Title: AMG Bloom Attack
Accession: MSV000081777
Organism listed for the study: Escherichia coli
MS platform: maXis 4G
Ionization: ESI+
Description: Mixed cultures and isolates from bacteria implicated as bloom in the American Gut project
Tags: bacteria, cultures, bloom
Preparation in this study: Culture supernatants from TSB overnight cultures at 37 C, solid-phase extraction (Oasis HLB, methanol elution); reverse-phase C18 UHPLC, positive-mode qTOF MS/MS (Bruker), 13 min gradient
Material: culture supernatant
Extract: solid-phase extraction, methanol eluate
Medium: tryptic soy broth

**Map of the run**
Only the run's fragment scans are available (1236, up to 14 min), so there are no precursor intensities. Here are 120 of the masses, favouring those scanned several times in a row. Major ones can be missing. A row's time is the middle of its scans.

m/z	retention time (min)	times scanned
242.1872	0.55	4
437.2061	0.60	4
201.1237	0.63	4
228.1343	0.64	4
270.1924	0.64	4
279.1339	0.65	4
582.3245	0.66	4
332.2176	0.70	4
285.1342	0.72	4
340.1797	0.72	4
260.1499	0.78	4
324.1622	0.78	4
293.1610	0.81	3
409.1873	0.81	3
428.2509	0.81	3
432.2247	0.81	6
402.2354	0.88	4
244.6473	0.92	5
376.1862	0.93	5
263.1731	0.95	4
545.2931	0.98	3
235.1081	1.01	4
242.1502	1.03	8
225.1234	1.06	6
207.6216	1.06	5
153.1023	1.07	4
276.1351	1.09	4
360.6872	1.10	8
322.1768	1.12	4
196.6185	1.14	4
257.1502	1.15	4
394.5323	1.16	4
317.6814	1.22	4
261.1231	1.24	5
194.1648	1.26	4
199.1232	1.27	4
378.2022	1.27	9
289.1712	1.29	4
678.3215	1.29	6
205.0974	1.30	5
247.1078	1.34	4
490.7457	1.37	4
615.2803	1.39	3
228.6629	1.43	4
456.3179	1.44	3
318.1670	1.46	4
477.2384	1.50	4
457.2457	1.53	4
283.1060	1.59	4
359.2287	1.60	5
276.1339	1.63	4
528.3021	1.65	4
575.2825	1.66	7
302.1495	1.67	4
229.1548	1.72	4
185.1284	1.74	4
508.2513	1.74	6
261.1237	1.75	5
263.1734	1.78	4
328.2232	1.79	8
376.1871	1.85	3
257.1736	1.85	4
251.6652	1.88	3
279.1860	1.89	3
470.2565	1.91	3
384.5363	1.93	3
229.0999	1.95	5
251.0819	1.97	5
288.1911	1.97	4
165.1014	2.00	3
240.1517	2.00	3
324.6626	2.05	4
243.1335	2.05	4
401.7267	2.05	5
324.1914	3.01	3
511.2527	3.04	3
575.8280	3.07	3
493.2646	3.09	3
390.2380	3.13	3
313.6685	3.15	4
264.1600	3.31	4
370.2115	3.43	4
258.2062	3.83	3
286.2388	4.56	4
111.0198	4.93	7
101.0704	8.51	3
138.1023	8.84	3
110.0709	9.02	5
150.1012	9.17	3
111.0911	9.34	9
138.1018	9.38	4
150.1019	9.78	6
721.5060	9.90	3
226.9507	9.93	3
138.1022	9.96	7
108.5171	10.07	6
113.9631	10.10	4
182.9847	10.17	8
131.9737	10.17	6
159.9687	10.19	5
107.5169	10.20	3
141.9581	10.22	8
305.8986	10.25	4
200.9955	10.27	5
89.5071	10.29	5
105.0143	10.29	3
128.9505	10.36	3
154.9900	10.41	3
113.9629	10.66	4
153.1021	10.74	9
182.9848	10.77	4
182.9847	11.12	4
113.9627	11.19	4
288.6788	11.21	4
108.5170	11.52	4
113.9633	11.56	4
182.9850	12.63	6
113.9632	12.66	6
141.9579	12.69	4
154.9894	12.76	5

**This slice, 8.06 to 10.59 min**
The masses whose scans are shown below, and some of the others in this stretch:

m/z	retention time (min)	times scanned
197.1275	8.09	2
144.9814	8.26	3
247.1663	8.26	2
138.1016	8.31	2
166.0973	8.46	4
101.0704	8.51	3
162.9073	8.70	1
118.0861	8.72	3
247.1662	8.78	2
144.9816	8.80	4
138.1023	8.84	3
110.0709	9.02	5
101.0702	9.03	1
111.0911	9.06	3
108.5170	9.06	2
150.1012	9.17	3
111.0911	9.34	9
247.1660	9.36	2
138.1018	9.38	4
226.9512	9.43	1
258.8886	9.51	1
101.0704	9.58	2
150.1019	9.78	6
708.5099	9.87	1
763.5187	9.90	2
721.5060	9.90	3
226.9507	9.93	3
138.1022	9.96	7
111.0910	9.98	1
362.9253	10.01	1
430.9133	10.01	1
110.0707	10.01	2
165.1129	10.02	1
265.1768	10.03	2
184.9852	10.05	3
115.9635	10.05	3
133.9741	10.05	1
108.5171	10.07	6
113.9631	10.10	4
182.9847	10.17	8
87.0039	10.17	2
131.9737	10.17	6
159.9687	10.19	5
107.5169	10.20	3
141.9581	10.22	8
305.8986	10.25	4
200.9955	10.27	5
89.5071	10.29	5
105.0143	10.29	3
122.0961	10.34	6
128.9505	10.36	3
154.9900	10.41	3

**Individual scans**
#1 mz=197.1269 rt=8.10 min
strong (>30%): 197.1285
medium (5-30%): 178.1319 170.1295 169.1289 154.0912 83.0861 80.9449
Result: Composition C10H17N2O2+; not identified further. A better scan would help confirm this.

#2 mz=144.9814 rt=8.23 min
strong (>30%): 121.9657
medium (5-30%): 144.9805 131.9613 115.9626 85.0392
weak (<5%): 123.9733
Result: Ion formula probably C2H7ClO3P+. A better scan would help confirm this. Much of the strong signal is not assigned to this ion.

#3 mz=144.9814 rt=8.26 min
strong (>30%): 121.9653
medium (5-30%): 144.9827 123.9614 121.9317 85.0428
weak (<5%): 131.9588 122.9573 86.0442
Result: Reads as inorganic or metal-containing ion.

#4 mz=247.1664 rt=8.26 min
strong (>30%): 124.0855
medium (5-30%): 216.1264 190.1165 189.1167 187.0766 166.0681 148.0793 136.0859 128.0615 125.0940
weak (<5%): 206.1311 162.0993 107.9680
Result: Composition C12H19N6+; not identified further. A better scan would help confirm this.
Peaks: 124.0855 C6H10N3+; 136.0859 C7H10N3+

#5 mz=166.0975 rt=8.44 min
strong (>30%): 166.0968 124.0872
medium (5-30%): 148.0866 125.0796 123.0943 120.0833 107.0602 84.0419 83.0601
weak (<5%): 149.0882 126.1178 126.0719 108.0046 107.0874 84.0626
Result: C8H12N3O+; most likely C8H11N3O as [M+H]+. No structure assigned. A better scan would help confirm this.
Possible structures for C8H11N3O [M+H]+ (probability): N-(2,5-dimethylpyrimidin-4-yl)acetamide, CC(=O)Nc1nc(C)ncc1C (in silico), p=0.08; CC(=O)Nc1cnc(C)nc1C (in silico), p=0.04; CC(=O)Nc1nc(C)cnc1C (in silico), p=0.03; other, p=0.85
Peaks: 83.0601 C4H7N2+; 107.0602 C6H7N2+; 124.0872 C6H10N3+; 148.0866 C8H10N3+; 166.0968 precursor

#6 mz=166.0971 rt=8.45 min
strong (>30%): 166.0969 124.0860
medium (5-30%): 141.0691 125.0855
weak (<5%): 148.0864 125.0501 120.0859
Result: C8H12N3O+; most likely C8H11N3O as [M+H]+. No structure assigned. A better scan would help confirm this.
Possible structures for C8H11N3O [M+H]+ (probability): N-(2,5-dimethylpyrimidin-4-yl)acetamide, CC(=O)Nc1nc(C)ncc1C (in silico), p=0.08; CC(=O)Nc1cnc(C)nc1C (in silico), p=0.04; CC(=O)Nc1nc(C)cnc1C (in silico), p=0.03; other, p=0.85
Peaks: 124.0860 C6H10N3+; 148.0864 C8H10N3+; 166.0969 precursor

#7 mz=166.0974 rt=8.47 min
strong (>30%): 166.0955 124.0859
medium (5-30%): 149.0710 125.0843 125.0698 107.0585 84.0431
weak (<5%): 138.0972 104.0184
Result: C8H12N3O+; most likely C8H11N3O as [M+H]+. No structure assigned.
Possible structures for C8H11N3O [M+H]+ (probability): N-(2,5-dimethylpyrimidin-4-yl)acetamide, CC(=O)Nc1nc(C)ncc1C (in silico), p=0.09; CC(=O)Nc1cnc(C)nc1C (in silico), p=0.04; CC(=O)Nc1nc(C)cnc1C (in silico), p=0.04; other, p=0.83
Peaks: 84.0431 C4H6NO+; 107.0585 C6H7N2+; 124.0859 C6H10N3+; 125.0698 C6H9N2O+; 149.0710 C8H9N2O+; 166.0955 precursor

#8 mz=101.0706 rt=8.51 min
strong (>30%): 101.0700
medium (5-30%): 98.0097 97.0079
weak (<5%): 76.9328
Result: Ion formula probably C4H9N2O+. A better scan would help confirm this.

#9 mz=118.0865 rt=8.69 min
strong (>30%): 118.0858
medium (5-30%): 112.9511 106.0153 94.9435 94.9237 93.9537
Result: Ion formula probably C5H12NO2+.

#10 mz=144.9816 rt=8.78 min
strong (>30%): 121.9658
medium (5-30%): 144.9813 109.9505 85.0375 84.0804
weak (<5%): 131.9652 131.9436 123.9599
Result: Reads as inorganic or metal-containing ion.

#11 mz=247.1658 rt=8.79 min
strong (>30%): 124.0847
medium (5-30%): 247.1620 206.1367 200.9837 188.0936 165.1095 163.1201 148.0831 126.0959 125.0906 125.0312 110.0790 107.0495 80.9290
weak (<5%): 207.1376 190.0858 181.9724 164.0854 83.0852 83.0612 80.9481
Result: Composition C12H19N6+; not identified further. A better scan would help confirm this. Much of the strong signal is not assigned to this ion.

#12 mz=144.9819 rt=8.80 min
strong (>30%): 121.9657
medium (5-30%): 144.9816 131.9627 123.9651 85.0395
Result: Reads as inorganic or metal-containing ion. A better scan would help confirm this.

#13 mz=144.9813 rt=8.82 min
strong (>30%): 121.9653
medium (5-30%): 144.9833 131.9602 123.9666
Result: Reads as inorganic or metal-containing ion.

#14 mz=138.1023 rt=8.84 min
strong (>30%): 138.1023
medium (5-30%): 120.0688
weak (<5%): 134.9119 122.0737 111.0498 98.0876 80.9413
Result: Composition C7H12N3+; not identified further. A better scan would help confirm this.

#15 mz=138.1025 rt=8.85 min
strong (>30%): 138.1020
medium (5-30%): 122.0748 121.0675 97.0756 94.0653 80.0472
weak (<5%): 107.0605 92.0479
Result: Composition C7H12N3+; not identified further.

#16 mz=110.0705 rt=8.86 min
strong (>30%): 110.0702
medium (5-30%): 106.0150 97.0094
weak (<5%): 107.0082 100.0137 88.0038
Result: Composition C5H8N3+; not identified further. A better scan would help confirm this.

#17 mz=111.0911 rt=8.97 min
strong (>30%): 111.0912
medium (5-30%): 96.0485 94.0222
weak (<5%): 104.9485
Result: Ion formula probably C6H11N2+.

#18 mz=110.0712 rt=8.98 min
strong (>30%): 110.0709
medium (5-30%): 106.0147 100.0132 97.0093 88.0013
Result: C5H8N3+; most likely C5H7N3 as [M+H]+. No structure assigned.

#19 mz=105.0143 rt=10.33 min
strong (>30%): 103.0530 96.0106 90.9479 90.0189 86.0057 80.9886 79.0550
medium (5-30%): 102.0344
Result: Not annotated.

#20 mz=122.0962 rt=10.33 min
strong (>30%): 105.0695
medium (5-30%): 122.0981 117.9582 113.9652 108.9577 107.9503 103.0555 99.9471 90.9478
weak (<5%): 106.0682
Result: Composition C8H12N+; not identified further. Likely class: Benzene and substituted derivatives. A better scan would help confirm this.
Peaks: 105.0695 C8H9+

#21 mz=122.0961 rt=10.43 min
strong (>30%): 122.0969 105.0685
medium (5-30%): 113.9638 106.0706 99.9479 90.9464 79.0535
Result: Composition C8H12N+; not identified further. Likely class: Benzene and substituted derivatives. A better scan would help confirm this.
Peaks: 79.0535 C6H7+; 105.0685 C8H9+; 122.0969 precursor

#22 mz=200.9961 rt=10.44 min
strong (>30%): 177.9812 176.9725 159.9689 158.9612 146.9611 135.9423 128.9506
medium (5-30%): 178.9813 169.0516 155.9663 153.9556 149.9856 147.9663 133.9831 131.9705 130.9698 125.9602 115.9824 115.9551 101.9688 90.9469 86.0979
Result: Reads as inorganic or metal-containing ion.

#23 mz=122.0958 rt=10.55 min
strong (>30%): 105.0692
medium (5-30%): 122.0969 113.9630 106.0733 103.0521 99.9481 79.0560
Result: Composition C8H12N+; not identified further. Likely class: Benzene and substituted derivatives. A better scan would help confirm this.
Peaks: 105.0692 C8H9+; 122.0969 precursor

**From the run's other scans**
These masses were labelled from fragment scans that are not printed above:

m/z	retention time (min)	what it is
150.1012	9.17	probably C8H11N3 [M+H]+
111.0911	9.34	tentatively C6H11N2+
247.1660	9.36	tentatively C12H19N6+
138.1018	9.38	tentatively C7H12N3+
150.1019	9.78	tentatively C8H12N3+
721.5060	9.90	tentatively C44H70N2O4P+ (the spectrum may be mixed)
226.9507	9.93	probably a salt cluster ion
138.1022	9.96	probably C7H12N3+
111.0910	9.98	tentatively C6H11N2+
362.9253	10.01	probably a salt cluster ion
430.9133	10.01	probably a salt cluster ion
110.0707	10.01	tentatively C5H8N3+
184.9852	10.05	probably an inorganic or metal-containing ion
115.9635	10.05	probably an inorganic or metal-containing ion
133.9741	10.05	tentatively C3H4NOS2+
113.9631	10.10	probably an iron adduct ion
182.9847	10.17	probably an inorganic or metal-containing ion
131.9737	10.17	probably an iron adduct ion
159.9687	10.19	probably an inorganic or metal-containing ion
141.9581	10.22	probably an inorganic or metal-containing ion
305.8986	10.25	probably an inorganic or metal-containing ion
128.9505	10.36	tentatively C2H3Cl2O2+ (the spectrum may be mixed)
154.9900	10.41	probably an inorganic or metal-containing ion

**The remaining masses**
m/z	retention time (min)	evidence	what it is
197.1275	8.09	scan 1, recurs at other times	probably C10H17N2O2+ (perhaps background, or a peak's tail)
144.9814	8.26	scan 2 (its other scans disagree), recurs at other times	tentatively C2H7ClO3P+ (the spectrum may be mixed) (perhaps background, or a peak's tail)
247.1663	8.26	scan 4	probably C12H19N6+
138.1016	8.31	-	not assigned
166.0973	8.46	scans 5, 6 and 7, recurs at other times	probably C8H11N3O [M+H]+ (perhaps background, or a peak's tail)
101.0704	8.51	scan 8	tentatively C4H9N2O+
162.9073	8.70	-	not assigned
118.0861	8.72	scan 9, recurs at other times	tentatively C5H12NO2+ (perhaps background, or a peak's tail)
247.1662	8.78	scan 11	probably C12H19N6+ (the spectrum may be mixed)
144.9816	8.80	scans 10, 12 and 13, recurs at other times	probably an inorganic or metal-containing ion (perhaps background, or a peak's tail)
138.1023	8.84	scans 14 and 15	probably C7H12N3+
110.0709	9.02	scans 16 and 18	probably C5H7N3 [M+H]+
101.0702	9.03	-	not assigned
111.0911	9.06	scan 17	tentatively C6H11N2+
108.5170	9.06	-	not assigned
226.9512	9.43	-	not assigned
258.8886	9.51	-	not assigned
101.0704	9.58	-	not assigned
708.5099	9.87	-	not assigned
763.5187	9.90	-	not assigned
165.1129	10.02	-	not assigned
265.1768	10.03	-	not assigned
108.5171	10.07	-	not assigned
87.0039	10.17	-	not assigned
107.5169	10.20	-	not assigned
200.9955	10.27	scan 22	probably an inorganic or metal-containing ion
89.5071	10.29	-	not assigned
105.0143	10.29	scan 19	not assigned
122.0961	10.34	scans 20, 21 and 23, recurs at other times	probably C8H12N+ (perhaps background, or a peak's tail)